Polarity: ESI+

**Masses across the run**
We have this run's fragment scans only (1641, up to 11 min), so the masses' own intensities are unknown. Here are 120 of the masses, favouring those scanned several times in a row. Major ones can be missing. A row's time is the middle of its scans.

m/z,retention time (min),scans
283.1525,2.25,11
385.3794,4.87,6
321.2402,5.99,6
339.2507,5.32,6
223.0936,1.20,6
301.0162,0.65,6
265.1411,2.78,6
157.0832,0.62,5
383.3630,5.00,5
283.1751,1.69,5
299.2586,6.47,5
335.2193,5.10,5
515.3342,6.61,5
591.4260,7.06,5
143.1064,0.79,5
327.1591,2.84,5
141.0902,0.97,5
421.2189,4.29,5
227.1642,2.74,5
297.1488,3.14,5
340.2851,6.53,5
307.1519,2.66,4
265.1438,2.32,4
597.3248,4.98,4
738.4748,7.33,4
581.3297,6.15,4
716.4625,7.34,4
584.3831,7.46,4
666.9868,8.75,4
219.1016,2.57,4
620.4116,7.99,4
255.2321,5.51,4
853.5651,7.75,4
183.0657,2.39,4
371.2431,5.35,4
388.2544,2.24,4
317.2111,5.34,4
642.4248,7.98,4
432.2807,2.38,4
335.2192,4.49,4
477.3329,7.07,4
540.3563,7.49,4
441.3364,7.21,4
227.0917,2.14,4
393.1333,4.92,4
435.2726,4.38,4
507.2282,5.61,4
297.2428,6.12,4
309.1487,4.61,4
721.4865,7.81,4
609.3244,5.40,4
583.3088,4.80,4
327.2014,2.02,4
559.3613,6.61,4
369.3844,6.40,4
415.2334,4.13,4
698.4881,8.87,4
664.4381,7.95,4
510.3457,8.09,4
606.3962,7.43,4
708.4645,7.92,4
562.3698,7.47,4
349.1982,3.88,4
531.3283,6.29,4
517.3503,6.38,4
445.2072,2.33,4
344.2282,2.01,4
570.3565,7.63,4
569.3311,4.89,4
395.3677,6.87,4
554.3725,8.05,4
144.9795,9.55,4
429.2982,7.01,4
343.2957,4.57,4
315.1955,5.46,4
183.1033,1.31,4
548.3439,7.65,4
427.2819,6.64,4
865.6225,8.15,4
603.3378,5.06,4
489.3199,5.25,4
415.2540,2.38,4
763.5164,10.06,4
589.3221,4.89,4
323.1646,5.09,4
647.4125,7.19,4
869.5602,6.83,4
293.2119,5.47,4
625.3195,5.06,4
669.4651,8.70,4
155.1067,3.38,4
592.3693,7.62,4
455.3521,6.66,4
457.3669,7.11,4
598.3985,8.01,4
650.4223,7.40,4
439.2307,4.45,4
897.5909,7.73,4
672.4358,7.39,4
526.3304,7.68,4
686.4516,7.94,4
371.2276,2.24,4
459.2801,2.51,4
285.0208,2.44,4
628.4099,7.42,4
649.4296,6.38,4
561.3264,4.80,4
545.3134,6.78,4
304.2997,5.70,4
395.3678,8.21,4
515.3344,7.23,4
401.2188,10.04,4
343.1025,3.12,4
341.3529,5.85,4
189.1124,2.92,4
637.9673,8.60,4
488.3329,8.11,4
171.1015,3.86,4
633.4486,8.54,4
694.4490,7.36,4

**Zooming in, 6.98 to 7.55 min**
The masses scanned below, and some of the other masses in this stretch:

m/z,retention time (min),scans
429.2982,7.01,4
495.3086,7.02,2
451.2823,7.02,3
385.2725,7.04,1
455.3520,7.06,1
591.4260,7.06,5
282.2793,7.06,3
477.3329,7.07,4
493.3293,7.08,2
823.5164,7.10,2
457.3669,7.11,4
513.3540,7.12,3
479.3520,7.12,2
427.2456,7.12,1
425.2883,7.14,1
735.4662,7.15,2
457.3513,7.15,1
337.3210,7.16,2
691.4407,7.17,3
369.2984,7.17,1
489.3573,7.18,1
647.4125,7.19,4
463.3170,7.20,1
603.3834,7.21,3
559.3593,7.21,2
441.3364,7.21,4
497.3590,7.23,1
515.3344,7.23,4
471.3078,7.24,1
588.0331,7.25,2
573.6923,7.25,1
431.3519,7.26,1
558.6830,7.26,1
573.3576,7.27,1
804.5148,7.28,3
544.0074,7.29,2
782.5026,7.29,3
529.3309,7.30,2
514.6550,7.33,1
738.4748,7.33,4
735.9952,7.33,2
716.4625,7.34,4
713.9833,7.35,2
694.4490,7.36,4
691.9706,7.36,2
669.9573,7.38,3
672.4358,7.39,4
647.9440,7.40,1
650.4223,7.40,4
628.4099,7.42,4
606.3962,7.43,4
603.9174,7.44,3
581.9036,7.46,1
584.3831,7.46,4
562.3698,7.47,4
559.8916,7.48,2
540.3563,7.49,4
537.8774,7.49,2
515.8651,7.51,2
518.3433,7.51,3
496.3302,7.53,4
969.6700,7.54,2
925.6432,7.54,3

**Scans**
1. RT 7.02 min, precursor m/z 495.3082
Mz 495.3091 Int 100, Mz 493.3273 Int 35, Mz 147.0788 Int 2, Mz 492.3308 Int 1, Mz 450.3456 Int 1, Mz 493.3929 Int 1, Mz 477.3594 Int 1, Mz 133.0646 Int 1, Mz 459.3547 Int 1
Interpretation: Tentative composition C29H44NaO5+. This ion alone may not settle the call.

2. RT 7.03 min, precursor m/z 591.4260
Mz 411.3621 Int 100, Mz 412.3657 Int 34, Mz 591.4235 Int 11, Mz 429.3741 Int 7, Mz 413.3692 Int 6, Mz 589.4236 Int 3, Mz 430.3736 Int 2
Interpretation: C35H59O7+; most likely C35H58O7 as [M+H]+. No structure assigned. Estimated probability 0.95.
Annotated peaks: 411.3621 = C29H47O+ (C6H12O6 lost); 591.4235 = precursor
Ranked candidates for C35H58O7 [M+H]+: CCC(CCC(C)C1CCC2C3C(=O)C=C4CC(OC5OC(CO)C(O)C(O)C5O)CCC4(C)C3CCC12C)C(C)C (0.47); none of these (0.53)

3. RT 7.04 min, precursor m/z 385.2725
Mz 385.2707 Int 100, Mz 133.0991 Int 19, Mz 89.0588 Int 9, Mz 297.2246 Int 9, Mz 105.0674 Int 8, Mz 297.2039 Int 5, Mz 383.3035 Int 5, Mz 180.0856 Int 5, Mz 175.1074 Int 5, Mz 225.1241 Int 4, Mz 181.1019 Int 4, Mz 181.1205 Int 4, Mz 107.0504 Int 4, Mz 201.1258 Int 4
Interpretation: By mass alone: 89.0588 C4H9O2+. Possible markers: 89.0588 (polyethylene glycol unit). No confident formula. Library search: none.

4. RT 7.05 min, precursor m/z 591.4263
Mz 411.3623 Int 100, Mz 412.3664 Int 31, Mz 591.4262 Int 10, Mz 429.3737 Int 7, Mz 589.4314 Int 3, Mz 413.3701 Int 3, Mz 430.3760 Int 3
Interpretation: C35H59O7+; most likely C35H58O7 as [M+H]+. No structure assigned. Estimated probability 0.95.
Annotated peaks: 411.3623 = C29H47O+ (C6H12O6 lost); 429.3737 = C29H49O2+ (C6H10O5 lost); 591.4262 = precursor
Ranked candidates for C35H58O7 [M+H]+: CCC(CCC(C)C1CCC2C3C(=O)C=C4CC(OC5OC(CO)C(O)C(O)C5O)CCC4(C)C3CCC12C)C(C)C (0.47); none of these (0.53)

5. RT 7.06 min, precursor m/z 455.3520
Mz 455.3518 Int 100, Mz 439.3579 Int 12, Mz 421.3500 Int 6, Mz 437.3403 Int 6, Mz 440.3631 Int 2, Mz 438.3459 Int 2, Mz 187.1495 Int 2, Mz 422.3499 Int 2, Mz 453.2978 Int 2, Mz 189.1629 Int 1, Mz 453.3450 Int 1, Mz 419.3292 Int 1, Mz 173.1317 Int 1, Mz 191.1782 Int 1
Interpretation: Composition C30H47O3+; not identified further.

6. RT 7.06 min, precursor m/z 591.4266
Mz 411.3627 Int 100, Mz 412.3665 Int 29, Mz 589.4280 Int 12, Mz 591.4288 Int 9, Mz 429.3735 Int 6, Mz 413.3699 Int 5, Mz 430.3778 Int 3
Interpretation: C35H59O7+; most likely C35H58O7 as [M+H]+. No structure assigned. Estimated probability 0.95.
Annotated peaks: 411.3627 = C29H47O+ (C6H12O6 lost); 429.3735 = C29H49O2+ (C6H10O5 lost); 591.4288 = precursor
Ranked candidates for C35H58O7 [M+H]+: CCC(CCC(C)C1CCC2C3C(=O)C=C4CC(OC5OC(CO)C(O)C(O)C5O)CCC4(C)C3CCC12C)C(C)C (0.47); none of these (0.53)

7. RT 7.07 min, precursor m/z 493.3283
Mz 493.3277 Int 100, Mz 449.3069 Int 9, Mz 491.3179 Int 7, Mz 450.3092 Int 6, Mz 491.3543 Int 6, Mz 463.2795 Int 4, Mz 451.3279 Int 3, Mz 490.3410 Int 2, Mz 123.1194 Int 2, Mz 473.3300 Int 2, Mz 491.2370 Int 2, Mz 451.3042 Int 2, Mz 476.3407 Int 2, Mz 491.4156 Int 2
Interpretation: Tentative composition C30H46NaO4+.

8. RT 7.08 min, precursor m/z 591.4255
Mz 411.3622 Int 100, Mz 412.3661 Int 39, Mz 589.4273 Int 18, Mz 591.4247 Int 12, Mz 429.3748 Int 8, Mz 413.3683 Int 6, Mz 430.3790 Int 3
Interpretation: C35H59O7+; most likely C35H58O7 as [M+H]+. No structure assigned. Estimated probability 0.95.
Annotated peaks: 411.3622 = C29H47O+ (C6H12O6 lost); 591.4247 = precursor
Ranked candidates for C35H58O7 [M+H]+: CCC(CCC(C)C1CCC2C3C(=O)C=C4CC(OC5OC(CO)C(O)C(O)C5O)CCC4(C)C3CCC12C)C(C)C (0.47); none of these (0.53)

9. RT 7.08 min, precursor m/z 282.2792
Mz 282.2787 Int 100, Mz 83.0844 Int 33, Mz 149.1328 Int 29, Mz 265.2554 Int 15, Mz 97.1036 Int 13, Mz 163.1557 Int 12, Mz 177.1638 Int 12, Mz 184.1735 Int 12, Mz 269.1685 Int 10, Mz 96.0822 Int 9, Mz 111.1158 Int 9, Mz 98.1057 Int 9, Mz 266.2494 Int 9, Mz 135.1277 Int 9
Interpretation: Tentative composition C18H36NO+.

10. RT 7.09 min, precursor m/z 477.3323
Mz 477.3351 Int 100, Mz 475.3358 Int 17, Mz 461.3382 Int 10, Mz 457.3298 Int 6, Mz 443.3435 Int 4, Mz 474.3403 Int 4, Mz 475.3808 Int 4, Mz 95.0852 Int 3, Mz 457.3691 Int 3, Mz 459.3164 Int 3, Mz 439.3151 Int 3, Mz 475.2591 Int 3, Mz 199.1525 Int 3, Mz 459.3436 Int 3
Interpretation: Losses from the precursor: H2S to 443.3435. By mass alone: 95.0852 C7H11+. No confident formula. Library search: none.

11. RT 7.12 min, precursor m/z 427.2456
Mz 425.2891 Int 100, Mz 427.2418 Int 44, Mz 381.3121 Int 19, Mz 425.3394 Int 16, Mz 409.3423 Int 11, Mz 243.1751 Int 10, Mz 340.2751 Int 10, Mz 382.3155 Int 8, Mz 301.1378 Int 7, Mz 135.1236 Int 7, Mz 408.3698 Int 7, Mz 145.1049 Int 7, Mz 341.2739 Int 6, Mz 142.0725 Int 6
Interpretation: Tentative composition C24H36NaO5+.

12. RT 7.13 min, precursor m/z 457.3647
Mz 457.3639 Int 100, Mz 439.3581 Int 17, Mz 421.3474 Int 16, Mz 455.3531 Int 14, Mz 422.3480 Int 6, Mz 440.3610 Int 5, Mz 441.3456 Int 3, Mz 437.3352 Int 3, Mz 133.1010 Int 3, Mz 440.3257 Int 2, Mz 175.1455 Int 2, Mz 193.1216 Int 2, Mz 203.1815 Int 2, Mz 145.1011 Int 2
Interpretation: By mass alone: 145.1011 C11H13+, 133.1010 C10H13+. No confident formula. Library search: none.

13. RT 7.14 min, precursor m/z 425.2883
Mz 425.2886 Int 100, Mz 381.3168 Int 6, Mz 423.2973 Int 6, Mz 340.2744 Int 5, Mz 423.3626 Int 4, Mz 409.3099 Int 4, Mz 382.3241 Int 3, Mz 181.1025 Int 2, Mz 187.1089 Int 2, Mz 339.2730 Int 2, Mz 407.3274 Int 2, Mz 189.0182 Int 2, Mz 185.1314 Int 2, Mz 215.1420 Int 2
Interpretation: No confident formula. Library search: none.

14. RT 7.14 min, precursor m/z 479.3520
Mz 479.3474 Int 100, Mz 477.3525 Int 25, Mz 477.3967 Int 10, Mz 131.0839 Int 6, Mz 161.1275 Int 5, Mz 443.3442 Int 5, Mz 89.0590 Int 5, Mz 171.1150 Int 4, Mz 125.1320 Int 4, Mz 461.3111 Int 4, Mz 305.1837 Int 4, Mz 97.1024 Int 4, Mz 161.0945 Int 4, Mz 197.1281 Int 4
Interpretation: By mass alone: 125.1320 C9H17+, 89.0590 C4H9O2+. Possible markers: 89.0590 (polyethylene glycol unit). No confident formula. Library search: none.

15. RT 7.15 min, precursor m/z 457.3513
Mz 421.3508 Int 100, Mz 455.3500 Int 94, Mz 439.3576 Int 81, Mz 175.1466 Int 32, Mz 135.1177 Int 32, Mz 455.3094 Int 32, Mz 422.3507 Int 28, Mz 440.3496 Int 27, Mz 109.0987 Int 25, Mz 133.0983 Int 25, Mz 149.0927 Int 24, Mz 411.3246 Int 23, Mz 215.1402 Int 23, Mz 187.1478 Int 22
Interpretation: No confident formula. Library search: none.

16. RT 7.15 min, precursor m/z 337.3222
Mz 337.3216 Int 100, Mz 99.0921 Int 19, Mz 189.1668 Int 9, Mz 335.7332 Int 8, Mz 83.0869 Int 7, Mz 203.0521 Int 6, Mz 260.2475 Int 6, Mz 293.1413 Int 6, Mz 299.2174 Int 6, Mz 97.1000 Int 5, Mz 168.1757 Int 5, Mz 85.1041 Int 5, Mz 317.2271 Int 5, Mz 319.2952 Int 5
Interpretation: Tentative composition C21H41N2O+. A better scan would help confirm this.

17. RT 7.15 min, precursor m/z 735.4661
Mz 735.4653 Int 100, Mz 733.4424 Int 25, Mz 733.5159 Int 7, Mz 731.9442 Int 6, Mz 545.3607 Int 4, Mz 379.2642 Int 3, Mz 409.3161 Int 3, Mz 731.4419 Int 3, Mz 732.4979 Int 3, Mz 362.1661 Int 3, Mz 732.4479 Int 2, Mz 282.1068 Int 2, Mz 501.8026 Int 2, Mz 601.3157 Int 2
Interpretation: No confident formula. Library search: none.

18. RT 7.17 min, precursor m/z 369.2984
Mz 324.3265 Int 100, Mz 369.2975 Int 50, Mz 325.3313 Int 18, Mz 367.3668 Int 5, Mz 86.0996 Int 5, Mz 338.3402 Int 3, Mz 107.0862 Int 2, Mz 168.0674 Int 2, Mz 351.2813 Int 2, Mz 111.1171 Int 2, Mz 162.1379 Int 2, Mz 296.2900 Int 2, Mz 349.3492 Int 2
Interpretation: Tentative composition C20H42NaO4+. This ion alone may not settle the call.

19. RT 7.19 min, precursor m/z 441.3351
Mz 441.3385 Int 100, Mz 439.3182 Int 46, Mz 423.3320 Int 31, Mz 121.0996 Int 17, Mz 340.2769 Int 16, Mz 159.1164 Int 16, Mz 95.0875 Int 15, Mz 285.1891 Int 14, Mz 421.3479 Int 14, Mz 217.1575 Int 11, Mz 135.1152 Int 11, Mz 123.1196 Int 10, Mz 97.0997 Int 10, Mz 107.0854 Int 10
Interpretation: By mass alone: 159.1164 C12H15+, 107.0854 C8H11+. No confident formula. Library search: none.

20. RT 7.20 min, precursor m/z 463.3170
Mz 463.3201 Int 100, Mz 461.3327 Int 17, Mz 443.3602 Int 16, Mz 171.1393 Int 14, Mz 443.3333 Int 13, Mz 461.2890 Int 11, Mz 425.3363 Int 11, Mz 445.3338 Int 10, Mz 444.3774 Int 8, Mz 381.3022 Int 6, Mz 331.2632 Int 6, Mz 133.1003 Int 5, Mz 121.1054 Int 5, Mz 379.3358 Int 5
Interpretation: Composition C29H44NaO3+; not identified further. This ion alone may not settle the call.

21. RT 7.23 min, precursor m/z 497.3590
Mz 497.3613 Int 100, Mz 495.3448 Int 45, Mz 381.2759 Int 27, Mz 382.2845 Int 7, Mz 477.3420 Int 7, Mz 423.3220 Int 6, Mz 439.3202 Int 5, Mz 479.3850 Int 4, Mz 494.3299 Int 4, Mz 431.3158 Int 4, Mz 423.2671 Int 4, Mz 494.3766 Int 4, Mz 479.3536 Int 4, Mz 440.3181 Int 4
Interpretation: No confident formula. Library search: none.

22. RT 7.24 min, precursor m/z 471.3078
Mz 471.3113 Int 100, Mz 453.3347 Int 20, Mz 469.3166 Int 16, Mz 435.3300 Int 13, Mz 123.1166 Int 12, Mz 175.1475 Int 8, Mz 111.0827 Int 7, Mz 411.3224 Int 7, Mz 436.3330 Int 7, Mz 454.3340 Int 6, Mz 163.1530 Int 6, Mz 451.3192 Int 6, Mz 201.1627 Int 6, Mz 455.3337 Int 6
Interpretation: Losses from the precursor: HCl to 435.3300. By mass alone: 123.1166 C9H15+. No confident formula. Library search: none.

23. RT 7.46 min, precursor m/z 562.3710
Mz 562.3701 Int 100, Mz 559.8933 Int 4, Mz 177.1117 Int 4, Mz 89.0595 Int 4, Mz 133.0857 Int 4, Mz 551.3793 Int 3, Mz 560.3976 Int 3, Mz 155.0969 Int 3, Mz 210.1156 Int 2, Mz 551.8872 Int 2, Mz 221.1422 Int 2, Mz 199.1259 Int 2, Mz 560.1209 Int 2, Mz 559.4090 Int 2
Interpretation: By mass alone: 133.0857 C6H13O3+, 89.0595 C4H9O2+. Possible markers: 133.0857 (polyethylene glycol unit), 89.0595 (polyethylene glycol unit). No confident formula. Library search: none.

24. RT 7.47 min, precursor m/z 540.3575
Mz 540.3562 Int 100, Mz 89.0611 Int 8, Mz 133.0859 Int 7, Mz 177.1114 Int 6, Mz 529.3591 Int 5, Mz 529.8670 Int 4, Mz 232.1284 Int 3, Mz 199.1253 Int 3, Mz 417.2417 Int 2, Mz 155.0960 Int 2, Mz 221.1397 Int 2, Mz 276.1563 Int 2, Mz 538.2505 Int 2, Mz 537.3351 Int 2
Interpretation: By mass alone: 133.0859 C6H13O3+. Possible markers: 133.0859 (polyethylene glycol unit). No confident formula. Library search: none.

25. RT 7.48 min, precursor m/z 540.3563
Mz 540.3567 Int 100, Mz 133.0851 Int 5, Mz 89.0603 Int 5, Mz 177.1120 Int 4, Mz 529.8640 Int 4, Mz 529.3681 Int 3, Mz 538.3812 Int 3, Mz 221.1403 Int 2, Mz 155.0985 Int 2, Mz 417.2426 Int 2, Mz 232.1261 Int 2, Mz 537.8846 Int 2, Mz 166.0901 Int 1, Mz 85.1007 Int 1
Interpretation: By mass alone: 89.0603 C4H9O2+, 85.1007 C6H13+. Possible markers: 89.0603 (polyethylene glycol unit). No confident formula. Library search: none.

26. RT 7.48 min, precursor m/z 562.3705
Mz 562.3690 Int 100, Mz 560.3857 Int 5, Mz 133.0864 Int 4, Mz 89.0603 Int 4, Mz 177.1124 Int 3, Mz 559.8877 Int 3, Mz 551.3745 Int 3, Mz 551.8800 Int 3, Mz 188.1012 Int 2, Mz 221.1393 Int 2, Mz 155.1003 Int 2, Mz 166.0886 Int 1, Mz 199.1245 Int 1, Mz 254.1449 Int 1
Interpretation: By mass alone: 133.0864 C6H13O3+, 89.0603 C4H9O2+. Possible markers: 133.0864 (polyethylene glycol unit), 89.0603 (polyethylene glycol unit). No confident formula. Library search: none.

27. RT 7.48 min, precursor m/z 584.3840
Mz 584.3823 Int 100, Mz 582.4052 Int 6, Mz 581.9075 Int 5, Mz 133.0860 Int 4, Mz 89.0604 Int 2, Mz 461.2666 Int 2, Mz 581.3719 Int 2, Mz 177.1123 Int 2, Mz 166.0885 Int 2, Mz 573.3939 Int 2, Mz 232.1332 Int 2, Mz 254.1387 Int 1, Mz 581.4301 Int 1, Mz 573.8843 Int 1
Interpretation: By mass alone: 133.0860 C6H13O3+. Possible markers: 133.0860 (polyethylene glycol unit). No confident formula. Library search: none.

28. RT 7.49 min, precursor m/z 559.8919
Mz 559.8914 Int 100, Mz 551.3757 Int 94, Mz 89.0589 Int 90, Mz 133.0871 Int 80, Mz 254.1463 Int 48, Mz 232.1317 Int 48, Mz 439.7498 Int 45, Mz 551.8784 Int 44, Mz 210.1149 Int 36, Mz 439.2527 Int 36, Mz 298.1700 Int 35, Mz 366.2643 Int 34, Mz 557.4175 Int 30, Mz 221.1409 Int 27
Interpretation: By mass alone: 89.0589 C4H9O2+. Possible markers: 89.0589 (polyethylene glycol unit). No confident formula. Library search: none.

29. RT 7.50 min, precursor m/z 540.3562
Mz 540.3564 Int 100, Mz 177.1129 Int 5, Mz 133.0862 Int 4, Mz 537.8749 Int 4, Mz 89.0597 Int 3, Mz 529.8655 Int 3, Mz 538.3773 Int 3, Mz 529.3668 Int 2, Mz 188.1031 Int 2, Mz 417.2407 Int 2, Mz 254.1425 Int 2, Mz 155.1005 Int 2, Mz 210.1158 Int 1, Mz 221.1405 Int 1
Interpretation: By mass alone: 133.0862 C6H13O3+, 89.0597 C4H9O2+. Possible markers: 133.0862 (polyethylene glycol unit), 89.0597 (polyethylene glycol unit). No confident formula. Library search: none.

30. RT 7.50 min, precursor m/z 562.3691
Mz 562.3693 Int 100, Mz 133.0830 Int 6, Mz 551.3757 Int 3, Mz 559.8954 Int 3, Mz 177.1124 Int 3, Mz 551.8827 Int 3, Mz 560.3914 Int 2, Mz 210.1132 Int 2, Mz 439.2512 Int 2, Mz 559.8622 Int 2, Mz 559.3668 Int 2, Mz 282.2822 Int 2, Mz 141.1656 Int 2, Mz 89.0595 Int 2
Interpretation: By mass alone: 89.0595 C4H9O2+. Possible markers: 89.0595 (polyethylene glycol unit). No confident formula. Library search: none.

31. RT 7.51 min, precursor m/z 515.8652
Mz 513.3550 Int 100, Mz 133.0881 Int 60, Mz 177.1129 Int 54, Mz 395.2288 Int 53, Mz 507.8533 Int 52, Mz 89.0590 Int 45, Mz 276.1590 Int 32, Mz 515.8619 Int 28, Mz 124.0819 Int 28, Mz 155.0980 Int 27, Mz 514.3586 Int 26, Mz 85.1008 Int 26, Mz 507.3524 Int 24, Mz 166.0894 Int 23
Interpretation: By mass alone: 89.0590 C4H9O2+, 85.1008 C6H13+. Possible markers: 89.0590 (polyethylene glycol unit). No confident formula. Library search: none.

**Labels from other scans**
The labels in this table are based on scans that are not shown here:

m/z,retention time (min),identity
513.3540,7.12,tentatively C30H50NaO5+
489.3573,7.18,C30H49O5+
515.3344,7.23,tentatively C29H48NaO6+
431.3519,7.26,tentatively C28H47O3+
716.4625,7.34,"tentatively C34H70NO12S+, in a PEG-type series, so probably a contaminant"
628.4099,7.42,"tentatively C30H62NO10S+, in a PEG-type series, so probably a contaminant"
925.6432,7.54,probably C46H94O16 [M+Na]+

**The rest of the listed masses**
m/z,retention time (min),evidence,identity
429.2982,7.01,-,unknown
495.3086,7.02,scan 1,tentatively C29H44NaO5+
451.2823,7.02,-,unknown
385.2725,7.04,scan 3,unknown
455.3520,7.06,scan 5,probably C30H47O3+
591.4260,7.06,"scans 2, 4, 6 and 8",probably C35H58O7 [M+H]+
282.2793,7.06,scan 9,tentatively C18H36NO+
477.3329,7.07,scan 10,unknown
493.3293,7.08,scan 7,tentatively C30H46NaO4+
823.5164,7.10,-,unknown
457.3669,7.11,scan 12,unknown
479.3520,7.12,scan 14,unknown
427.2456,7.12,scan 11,tentatively C24H36NaO5+
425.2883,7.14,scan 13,unknown
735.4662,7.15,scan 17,unknown
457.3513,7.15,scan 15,unknown
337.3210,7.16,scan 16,tentatively C21H41N2O+
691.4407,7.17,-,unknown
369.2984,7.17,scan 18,tentatively C20H42NaO4+
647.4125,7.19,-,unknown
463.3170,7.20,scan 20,probably C29H44NaO3+
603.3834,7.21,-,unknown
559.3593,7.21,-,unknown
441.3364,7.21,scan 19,unknown
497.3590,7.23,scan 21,unknown
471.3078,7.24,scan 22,unknown
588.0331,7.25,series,"likely an ethoxylated polymer, in a series with steps of C2H4O"
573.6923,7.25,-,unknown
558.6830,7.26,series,"likely an ethoxylated polymer, in a series with steps of C2H4O"
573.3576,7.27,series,"likely an ethoxylated polymer, in a series with steps of C2H4O"
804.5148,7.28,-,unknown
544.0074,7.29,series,"likely an ethoxylated polymer, in a series with steps of C2H4O"
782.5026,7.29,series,"likely an ethoxylated polymer, in a series with steps of C2H4O"
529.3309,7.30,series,"likely an ethoxylated polymer, in a series with steps of C2H4O"
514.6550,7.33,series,"likely an ethoxylated polymer, in a series with steps of C2H4O"
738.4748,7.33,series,"likely an ethoxylated polymer, in a series with steps of C2H4O"
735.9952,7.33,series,"likely an ethoxylated polymer, in a series with steps of C2H4O"
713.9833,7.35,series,"likely an ethoxylated polymer, in a series with steps of C2H4O"
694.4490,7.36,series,"likely an ethoxylated polymer, in a series with steps of C2H4O"
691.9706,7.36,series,"likely an ethoxylated polymer, in a series with steps of C2H4O"
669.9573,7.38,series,"likely an ethoxylated polymer, in a series with steps of C2H4O"
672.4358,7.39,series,"likely an ethoxylated polymer, in a series with steps of C2H4O"
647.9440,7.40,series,"likely an ethoxylated polymer, in a series with steps of C2H4O"
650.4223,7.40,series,"likely an ethoxylated polymer, in a series with steps of C2H4O"
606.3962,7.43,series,"likely an ethoxylated polymer, in a series with steps of C2H4O"
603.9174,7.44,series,"likely an ethoxylated polymer, in a series with steps of C2H4O"
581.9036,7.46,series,"likely an ethoxylated polymer, in a series with steps of C2H4O"
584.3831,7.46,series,"likely an ethoxylated polymer, in a series with steps of C2H4O"
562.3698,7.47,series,"likely an ethoxylated polymer, in a series with steps of C2H4O"
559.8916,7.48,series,"likely an ethoxylated polymer, in a series with steps of C2H4O"
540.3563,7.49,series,"likely an ethoxylated polymer, in a series with steps of C2H4O"
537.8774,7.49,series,"likely an ethoxylated polymer, in a series with steps of C2H4O"
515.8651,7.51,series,"likely an ethoxylated polymer, in a series with steps of C2H4O"
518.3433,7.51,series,"likely an ethoxylated polymer, in a series with steps of C2H4O"
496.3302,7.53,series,"likely an ethoxylated polymer, in a series with steps of C2H4O"
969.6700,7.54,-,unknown